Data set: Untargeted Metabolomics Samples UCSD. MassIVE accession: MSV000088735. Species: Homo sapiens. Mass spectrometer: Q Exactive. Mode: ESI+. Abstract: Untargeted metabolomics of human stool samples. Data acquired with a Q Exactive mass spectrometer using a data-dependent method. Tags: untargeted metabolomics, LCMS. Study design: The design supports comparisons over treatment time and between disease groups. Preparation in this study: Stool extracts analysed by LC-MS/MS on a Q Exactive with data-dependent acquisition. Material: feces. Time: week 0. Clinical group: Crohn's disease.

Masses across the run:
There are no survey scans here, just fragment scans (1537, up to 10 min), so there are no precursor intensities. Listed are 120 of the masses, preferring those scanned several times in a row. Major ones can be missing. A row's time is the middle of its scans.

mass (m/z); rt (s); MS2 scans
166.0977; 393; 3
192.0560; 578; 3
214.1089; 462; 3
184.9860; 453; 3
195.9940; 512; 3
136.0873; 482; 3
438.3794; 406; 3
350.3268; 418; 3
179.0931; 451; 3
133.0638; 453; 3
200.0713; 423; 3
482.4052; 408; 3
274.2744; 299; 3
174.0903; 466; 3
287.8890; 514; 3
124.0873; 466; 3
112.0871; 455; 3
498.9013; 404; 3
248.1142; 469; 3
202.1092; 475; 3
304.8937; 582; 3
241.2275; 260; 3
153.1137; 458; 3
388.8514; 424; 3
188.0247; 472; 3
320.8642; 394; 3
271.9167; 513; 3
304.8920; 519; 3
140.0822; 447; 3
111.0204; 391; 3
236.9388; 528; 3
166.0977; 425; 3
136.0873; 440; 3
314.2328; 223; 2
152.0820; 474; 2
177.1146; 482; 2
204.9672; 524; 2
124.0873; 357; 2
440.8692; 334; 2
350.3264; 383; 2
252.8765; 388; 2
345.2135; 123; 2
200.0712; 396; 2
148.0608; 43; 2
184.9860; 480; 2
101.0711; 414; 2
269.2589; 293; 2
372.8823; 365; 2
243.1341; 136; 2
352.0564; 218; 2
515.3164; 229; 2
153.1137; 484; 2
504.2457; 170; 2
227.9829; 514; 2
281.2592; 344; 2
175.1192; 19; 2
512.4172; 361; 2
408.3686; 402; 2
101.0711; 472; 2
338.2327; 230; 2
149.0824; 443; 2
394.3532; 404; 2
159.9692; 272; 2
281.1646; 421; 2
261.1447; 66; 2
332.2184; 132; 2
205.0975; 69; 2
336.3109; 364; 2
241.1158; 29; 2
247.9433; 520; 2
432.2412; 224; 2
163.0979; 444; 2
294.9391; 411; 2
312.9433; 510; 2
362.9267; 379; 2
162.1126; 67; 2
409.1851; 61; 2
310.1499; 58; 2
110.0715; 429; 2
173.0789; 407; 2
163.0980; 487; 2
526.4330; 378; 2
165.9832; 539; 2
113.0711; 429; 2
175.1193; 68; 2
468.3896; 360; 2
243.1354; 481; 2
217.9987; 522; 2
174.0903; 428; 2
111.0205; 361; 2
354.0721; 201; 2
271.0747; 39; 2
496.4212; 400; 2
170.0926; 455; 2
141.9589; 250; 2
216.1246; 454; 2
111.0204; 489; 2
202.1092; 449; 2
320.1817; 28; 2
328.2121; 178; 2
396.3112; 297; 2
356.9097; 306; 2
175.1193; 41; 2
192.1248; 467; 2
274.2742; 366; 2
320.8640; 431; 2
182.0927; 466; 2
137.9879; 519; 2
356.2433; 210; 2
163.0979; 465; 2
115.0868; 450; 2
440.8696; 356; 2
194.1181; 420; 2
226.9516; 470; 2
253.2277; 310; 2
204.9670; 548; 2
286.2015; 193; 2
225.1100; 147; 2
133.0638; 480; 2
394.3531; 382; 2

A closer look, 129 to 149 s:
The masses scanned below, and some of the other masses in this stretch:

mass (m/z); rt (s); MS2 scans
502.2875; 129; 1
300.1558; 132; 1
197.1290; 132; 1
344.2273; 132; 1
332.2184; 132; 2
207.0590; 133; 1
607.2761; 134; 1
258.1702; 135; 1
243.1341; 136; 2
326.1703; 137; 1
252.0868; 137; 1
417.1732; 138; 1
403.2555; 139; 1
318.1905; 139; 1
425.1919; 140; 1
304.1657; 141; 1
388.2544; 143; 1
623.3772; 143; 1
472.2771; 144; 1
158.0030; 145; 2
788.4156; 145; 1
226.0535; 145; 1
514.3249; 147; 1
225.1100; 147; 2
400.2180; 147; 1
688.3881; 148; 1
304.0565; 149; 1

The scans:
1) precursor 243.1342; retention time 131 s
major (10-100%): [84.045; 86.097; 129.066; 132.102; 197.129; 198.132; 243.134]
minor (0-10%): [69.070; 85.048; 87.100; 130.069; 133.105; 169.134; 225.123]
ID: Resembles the [M+H]+ spectrum of Pyroglutamylvaline (CC(C)C(NC(=O)C1CCC(=O)N1)C(=O)O, m/z 229.1183); the precursor differs by +CH2. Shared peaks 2, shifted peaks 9. Ion C11H19N2O4+, neutral C11H18N2O4. Likely change: one more CH2 (methylated form or homolog). The scaffold is a hypothesis.
Peak assignments: m/z 69.070 C5H9+; m/z 84.045 C4H6NO+; m/z 86.097 C5H12N+; m/z 129.066 C5H9N2O2+; m/z 132.102 C6H14NO2+; m/z 169.134 C9H17N2O+; m/z 197.129 C10H17N2O2+; m/z 225.123 C11H17N2O3+; m/z 243.134 C11H19N2O4+ (precursor)

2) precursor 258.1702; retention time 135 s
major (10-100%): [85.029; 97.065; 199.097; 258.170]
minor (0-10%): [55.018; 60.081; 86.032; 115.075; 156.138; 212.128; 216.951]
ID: acylcarnitine; CAR 6:1; C13H23NO4; [M+H]+.
Peak assignments: m/z 60.081 C3H10N+; m/z 85.029 C4H5O2+; m/z 97.065 C6H9O+; m/z 199.097 C10H15O4+; m/z 212.128 C11H18NO3+; m/z 258.170 C13H24NO4+ (precursor)

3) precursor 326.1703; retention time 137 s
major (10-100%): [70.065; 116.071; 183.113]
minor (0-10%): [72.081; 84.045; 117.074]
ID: Composition C15H24N3O5+; not identified further. Class: Carboxylic acids and derivatives.
Peak assignments: m/z 70.065 C4H8N+; m/z 72.081 C4H10N+; m/z 116.071 C5H10NO2+; m/z 183.113 C9H15N2O2+
Candidates, with the chance of each: Glu-Val-Pro, CC(C)C(NC(=O)C(N)CCC(=O)O)C(=O)N1CCCC1C(=O)O as [M+H-H2O]+, p=0.10; CC(C)C(NC(=O)C1CCC(=O)N1)C(=O)N1CCCC1C(=O)O as [M+H]+ (in silico), p=0.07; other, p=0.83

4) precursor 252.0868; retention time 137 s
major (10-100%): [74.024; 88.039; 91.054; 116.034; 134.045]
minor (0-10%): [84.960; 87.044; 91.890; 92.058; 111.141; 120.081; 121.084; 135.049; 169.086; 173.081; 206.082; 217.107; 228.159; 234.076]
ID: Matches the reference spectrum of Phenylacetylaspartic acid. Formula C12H13NO5, ion [M+H]+, structure C(C(=O)NC(CC(=O)O)C(=O)O)c1ccccc1. (Organic acids and derivatives > Carboxylic acids and derivatives).
Peak assignments: m/z 74.024 C2H4NO2+; m/z 88.039 C3H6NO2+; m/z 91.054 C7H7+ benzyl/tropylium; m/z 116.034 C4H6NO3+; m/z 134.045 C4H8NO4+ from *NC(CC(=O)O)C(=O)O; m/z 206.082 C11H12NO3+; m/z 234.076 C12H12NO4+

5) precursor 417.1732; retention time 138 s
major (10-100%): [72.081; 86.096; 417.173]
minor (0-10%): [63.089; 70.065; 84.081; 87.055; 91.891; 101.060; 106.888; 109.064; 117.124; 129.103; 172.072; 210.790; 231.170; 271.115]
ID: Formula candidates: C15H25N6O8+, score 0.33. Mass differences fit C6H10O4 to 271.115. By mass alone: 172.072 C6H10N3O3+, 129.103 C6H13N2O+, 101.060 C5H9O2+, 87.055 C3H7N2O+, 86.096 C5H12N+, 84.081 C5H10N+, 72.081 C4H10N+, 70.065 C4H8N+.

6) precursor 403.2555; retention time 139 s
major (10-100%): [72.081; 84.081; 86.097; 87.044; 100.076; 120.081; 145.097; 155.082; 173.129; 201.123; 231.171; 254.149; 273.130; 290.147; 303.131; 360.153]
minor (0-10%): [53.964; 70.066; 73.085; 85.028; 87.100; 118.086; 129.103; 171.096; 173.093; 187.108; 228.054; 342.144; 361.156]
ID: Likely formula C18H34N4O6 ([M+H]+, ion C18H35N4O6+). A better scan would help confirm this.
Peak assignments: m/z 70.066 C4H8N+; m/z 72.081 C4H10N+; m/z 84.081 C5H10N+; m/z 85.028 C4H5O2+; m/z 86.097 C5H12N+; m/z 87.044 C4H7O2+; m/z 100.076 C5H10NO+; m/z 118.086 C5H12NO2+; m/z 120.081 C8H10N+; m/z 129.103 C6H13N2O+; m/z 145.097 C6H13N2O2+; m/z 155.082 C7H11N2O2+; m/z 173.093 C7H13N2O3+; m/z 173.129 C8H17N2O2+; m/z 187.108 C8H15N2O3+; m/z 201.123 C9H17N2O3+; m/z 231.171 C11H23N2O3+; m/z 254.149 C12H20N3O3+; m/z 303.131 C11H19N4O6+

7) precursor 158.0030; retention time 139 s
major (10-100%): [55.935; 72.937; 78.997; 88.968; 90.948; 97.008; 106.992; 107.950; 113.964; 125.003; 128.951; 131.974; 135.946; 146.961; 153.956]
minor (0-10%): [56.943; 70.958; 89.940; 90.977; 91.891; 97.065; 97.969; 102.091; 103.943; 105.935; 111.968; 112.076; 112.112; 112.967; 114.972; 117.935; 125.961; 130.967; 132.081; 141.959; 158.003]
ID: Probably not a sample metabolite as such: iron adduct ion, FeC5H10O2+. A better scan would help confirm this.

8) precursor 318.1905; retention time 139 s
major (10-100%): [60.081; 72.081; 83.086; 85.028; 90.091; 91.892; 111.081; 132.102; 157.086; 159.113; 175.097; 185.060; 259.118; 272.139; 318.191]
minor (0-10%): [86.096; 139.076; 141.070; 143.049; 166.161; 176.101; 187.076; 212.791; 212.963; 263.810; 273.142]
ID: Fragments are those of a acylcarnitine. Mass fits CAR 8:1;O2, C15H27NO6, as [M+H]+.
Peak assignments: m/z 60.081 C3H10N+; m/z 72.081 C4H10N+; m/z 83.086 C6H11+; m/z 85.028 C4H5O2+; m/z 86.096 C5H12N+; m/z 90.091 C4H12NO+; m/z 111.081 C7H11O+; m/z 132.102 C6H14NO2+; m/z 139.076 C8H11O2+; m/z 141.070 C11H9+; m/z 143.049 C10H7O+; m/z 157.086 C8H13O3+; m/z 175.097 C8H15O4+; m/z 187.076 C12H11O2+; m/z 259.118 C12H19O6+; m/z 318.191 C15H28NO6+ (precursor)

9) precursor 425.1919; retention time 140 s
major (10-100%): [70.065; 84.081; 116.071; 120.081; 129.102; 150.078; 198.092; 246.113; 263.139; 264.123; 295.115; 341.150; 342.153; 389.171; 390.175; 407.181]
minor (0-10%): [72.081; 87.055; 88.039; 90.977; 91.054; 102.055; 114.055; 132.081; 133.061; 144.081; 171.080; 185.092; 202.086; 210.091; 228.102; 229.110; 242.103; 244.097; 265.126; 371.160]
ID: Likely formula C20H28N2O8 ([M+H]+, ion C20H29N2O8+). Class: Carboxylic acids and derivatives. A better scan would help confirm this.
Peak assignments: m/z 70.065 C4H8N+; m/z 72.081 C4H10N+; m/z 84.081 C5H10N+; m/z 87.055 C3H7N2O+; m/z 88.039 C3H6NO2+; m/z 91.054 C7H7+; m/z 102.055 C4H8NO2+; m/z 114.055 C5H8NO2+; m/z 116.071 C5H10NO2+; m/z 120.081 C8H10N+; m/z 129.102 C6H13N2O+; m/z 132.081 C9H10N+; m/z 133.061 C4H9N2O3+; m/z 144.081 C10H10N+; m/z 171.080 C12H11O+; m/z 185.092 C8H13N2O3+; m/z 198.092 C13H12NO+; m/z 202.086 C12H12NO2+; m/z 210.091 C14H12NO+; m/z 228.102 C14H14NO2+; m/z 242.103 C11H16NO5+; m/z 244.097 C14H14NO3+; m/z 246.113 C14H16NO3+; m/z 263.139 C14H19N2O3+; m/z 264.123 C14H18NO4+; m/z 341.150 C19H21N2O4+; m/z 371.160 C20H23N2O5+; m/z 389.171 C20H25N2O6+; m/z 407.181 C20H27N2O7+
Candidates for C20H28N2O8 [M+H]+, with the chance of each: O=C(CNC(Cc1ccccc1)C(=O)N1CCCC1C(=O)O)C(O)C(O)C(O)CO (in silico), p=0.12; O=C(O)C1CCCN1C(=O)C(Cc1ccccc1)NCC1(O)OC(CO)C(O)C1O (in silico), p=0.04; other, p=0.84

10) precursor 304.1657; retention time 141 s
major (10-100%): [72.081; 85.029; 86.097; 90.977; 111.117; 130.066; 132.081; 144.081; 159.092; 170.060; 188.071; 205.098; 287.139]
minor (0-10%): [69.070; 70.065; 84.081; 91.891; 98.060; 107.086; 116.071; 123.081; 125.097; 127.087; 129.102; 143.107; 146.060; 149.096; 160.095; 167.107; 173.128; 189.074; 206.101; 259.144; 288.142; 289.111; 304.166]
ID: [M+H]+ of C16H21N3O3; probably Val-trp, CC(C)C(N)C(=O)NC(Cc1c[nH]c2ccccc12)C(=O)O or a near isomer. Class: Carboxylic acids and derivatives.
Peak assignments: m/z 69.070 C5H9+; m/z 70.065 C4H8N+; m/z 72.081 C4H10N+; m/z 84.081 C5H10N+; m/z 85.029 C4H5O2+; m/z 86.097 C5H12N+; m/z 98.060 C5H8NO+; m/z 107.086 C8H11+; m/z 111.117 C8H15+; m/z 116.071 C5H10NO2+; m/z 123.081 C8H11O+; m/z 125.097 C8H13O+; m/z 127.087 C6H11N2O+; m/z 129.102 C6H13N2O+; m/z 130.066 C9H8N+; m/z 132.081 C9H10N+; m/z 143.107 C8H15O2+; m/z 144.081 C10H10N+; m/z 146.060 C9H8NO+; m/z 149.096 C10H13O+; m/z 159.092 C10H11N2+; m/z 167.107 C10H15O2+; m/z 170.060 C11H8NO+; m/z 173.128 C8H17N2O2+; m/z 188.071 C11H10NO2+; m/z 205.098 C11H13N2O2+; m/z 259.144 C15H19N2O2+; m/z 287.139 C16H19N2O3+; m/z 304.166 C16H22N3O3+ (precursor)

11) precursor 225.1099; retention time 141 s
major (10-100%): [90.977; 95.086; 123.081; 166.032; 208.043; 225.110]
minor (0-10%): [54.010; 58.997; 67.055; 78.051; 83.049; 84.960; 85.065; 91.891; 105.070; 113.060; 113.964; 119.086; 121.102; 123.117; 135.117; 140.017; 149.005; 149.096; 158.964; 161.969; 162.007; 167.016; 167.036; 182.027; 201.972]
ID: Composition C10H18NaO4+; not identified further. Another ion of the same compound would help confirm this.

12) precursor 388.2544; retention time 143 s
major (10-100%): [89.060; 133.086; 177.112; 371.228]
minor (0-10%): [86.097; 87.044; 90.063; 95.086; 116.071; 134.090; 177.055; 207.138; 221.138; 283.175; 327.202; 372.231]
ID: [M+NH4]+ of C16H34O9, probably Octaethylene glycol, OCCOCCOCCOCCOCCOCCOCCOCCO. Class: Organooxygen compounds.
Peak assignments: m/z 89.060 C4H9O2+ from *CCOCCO; m/z 133.086 C6H13O3+ from *CCOCCOCCO; m/z 177.055 C10H9O3+; m/z 177.112 C8H17O4+ from *CCOCCOCCOCCO; m/z 371.228 C16H35O9+
Candidates for C16H34O9 [M+NH4]+, with the chance of each: Octaethylene glycol, OCCOCCOCCOCCOCCOCCOCCOCCO, p=0.88; other, p=0.12

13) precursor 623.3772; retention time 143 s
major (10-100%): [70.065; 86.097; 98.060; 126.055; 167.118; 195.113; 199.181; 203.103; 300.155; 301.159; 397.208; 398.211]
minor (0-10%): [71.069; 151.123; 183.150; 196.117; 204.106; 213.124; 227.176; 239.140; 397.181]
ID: Likely formula C30H50N6O8 ([M+H]+, ion C30H51N6O8+). Class: Polypeptides.
Peak assignments: m/z 70.065 C4H8N+; m/z 86.097 C5H12N+; m/z 98.060 C5H8NO+; m/z 126.055 C6H8NO2+; m/z 167.118 C9H15N2O+; m/z 195.113 C10H15N2O2+; m/z 199.181 C11H23N2O+; m/z 203.103 C8H15N2O4+; m/z 227.176 C12H23N2O2+; m/z 300.155 C13H22N3O5+; m/z 397.208 C18H29N4O6+

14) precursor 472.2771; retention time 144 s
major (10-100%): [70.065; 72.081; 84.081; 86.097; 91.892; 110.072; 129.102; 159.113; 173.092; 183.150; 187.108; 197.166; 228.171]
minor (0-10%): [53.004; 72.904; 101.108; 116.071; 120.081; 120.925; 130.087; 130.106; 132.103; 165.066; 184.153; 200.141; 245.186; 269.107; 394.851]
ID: Likely formula C21H37N5O7 ([M+H]+, ion C21H38N5O7+). A better scan would help confirm this.
Peak assignments: m/z 70.065 C4H8N+; m/z 72.081 C4H10N+; m/z 84.081 C5H10N+; m/z 86.097 C5H12N+; m/z 101.108 C5H13N2+; m/z 110.072 C5H8N3+; m/z 116.071 C5H10NO2+; m/z 120.081 C8H10N+; m/z 129.102 C6H13N2O+; m/z 130.087 C6H12NO2+; m/z 132.103 C6H14NO2+; m/z 159.113 C7H15N2O2+; m/z 165.066 C8H9N2O2+; m/z 173.092 C7H13N2O3+; m/z 183.150 C10H19N2O+; m/z 187.108 C8H15N2O3+; m/z 197.166 C11H21N2O+; m/z 228.171 C11H22N3O2+; m/z 245.186 C12H25N2O3+

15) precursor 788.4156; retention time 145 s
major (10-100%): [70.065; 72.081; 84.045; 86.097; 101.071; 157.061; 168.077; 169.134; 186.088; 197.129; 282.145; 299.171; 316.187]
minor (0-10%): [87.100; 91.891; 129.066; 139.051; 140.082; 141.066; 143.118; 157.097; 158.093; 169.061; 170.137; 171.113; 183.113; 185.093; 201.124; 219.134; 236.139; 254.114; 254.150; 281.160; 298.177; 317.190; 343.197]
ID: Best ion formula, uncertain: C33H58N9O13+.
Peak assignments: m/z 70.065 C4H8N+; m/z 72.081 C4H10N+; m/z 84.045 C4H6NO+; m/z 86.097 C5H12N+; m/z 101.071 C4H9N2O+; m/z 129.066 C5H9N2O2+; m/z 139.051 C6H7N2O2+; m/z 140.082 C6H10N3O+; m/z 141.066 C6H9N2O2+; m/z 143.118 C7H15N2O+; m/z 157.061 C6H9N2O3+; m/z 157.097 C7H13N2O2+; m/z 158.093 C6H12N3O2+; m/z 168.077 C7H10N3O2+; m/z 169.061 C7H9N2O3+; m/z 169.134 C9H17N2O+; m/z 171.113 C8H15N2O2+; m/z 183.113 C9H15N2O2+; m/z 185.093 C8H13N2O3+; m/z 186.088 C7H12N3O3+; m/z 197.129 C10H17N2O2+; m/z 201.124 C9H17N2O3+; m/z 219.134 C9H19N2O4+; m/z 236.139 C12H18N3O2+; m/z 254.114 C11H16N3O4+; m/z 254.150 C12H20N3O3+; m/z 281.160 C12H25O7+; m/z 282.145 C13H20N3O4+; m/z 298.177 C14H24N3O4+; m/z 299.171 C12H27O8+; m/z 316.187 C14H26N3O5+; m/z 343.197 C14H31O9+

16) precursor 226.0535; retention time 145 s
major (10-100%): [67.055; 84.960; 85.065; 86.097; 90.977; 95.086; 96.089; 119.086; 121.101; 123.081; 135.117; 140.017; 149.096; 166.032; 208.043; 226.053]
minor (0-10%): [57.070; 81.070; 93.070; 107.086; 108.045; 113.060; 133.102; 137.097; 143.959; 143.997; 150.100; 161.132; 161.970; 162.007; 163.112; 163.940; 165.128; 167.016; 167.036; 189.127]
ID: Likely formula C10H11NO3S ([M+H]+, ion C10H12NO3S+). A better scan would help confirm this.
Peak assignments: m/z 57.070 C4H9+; m/z 67.055 C5H7+; m/z 81.070 C6H9+; m/z 85.065 C5H9O+; m/z 93.070 C7H9+; m/z 95.086 C7H11+; m/z 107.086 C8H11+; m/z 108.045 C6H6NO+; m/z 113.060 C6H9O2+; m/z 119.086 C9H11+; m/z 123.081 C8H11O+; m/z 140.017 C6H6NOS+; m/z 166.032 C8H8NOS+; m/z 167.016 C8H7O2S+; m/z 208.043 C10H10NO2S+; m/z 226.053 C10H12NO3S+ (precursor)

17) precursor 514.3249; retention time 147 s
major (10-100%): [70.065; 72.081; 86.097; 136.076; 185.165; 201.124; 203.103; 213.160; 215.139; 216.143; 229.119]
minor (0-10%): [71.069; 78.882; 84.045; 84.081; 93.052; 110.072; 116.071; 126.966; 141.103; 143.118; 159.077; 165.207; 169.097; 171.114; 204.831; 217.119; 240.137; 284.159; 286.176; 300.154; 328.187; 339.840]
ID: By mass alone: 169.097 C8H13N2O2+, 143.118 C7H15N2O+, 141.103 C7H13N2O+, 136.076 C8H10NO+, 86.097 C5H12N+, 84.081 C5H10N+, 72.081 C4H10N+, 70.065 C4H8N+.

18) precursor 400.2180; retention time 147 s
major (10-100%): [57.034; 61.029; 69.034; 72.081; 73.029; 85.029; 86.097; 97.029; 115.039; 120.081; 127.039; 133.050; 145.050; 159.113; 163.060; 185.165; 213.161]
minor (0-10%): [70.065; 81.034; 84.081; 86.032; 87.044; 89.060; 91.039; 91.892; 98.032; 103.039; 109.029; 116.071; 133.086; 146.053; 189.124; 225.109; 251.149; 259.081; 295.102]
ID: Likely formula C16H30O10 ([M+NH4]+, ion C16H34NO10+). Class: Fatty Acyls.
Peak assignments: m/z 57.034 C3H5O+; m/z 61.029 C2H5O2+; m/z 69.034 C4H5O+; m/z 73.029 C3H5O2+; m/z 85.029 C4H5O2+; m/z 87.044 C4H7O2+; m/z 89.060 C4H9O2+; m/z 91.039 C3H7O3+; m/z 97.029 C5H5O2+; m/z 103.039 C4H7O3+; m/z 109.029 C6H5O2+; m/z 115.039 C5H7O3+; m/z 127.039 C6H7O3+; m/z 133.050 C5H9O4+; m/z 145.050 C6H9O4+; m/z 163.060 C6H11O5+; m/z 251.149 C11H23O6+
Candidates for C16H30O10 [M+NH4]+, with the chance of each: CC(C)CCOC1OC(COC2OCC(O)C(O)C2O)C(O)C(O)C1O, p=0.10; CCCCCOC1OC(COC2OCC(O)C(O)C2O)C(O)C(O)C1O (in silico), p=0.08; other, p=0.82

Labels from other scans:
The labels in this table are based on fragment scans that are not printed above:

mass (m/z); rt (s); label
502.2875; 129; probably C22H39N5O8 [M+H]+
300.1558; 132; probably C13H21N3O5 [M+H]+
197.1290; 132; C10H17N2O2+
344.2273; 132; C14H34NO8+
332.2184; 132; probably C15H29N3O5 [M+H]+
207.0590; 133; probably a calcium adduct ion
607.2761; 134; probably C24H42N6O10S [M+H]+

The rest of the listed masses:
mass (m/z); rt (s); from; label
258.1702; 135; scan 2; CAR 6:1, C13H23NO4 [M+H]+
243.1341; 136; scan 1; probably C11H18N2O4 [M+H]+
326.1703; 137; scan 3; C15H24N3O5+
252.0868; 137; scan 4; putatively Phenylacetylaspartic acid, C12H13NO5 [M+H]+
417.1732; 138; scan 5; unlabelled
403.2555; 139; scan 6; probably C18H34N4O6 [M+H]+
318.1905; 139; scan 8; CAR 8:1;O2, C15H27NO6 [M+H]+
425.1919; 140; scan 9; probably C20H28N2O8 [M+H]+
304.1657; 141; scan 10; likely Val-trp or an isomer, C16H21N3O3 [M+H]+
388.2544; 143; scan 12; likely Octaethylene glycol, C16H34O9 [M+NH4]+, usually a lab contaminant
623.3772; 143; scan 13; probably C30H50N6O8 [M+H]+
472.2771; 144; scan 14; probably C21H37N5O7 [M+H]+
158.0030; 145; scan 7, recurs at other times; probably an iron adduct ion (perhaps background, or a peak's tail)
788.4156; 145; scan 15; tentatively C33H58N9O13+
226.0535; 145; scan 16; probably C10H11NO3S [M+H]+
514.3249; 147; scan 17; unlabelled
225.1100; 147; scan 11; probably C10H18NaO4+
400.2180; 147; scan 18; probably C16H30O10 [M+NH4]+
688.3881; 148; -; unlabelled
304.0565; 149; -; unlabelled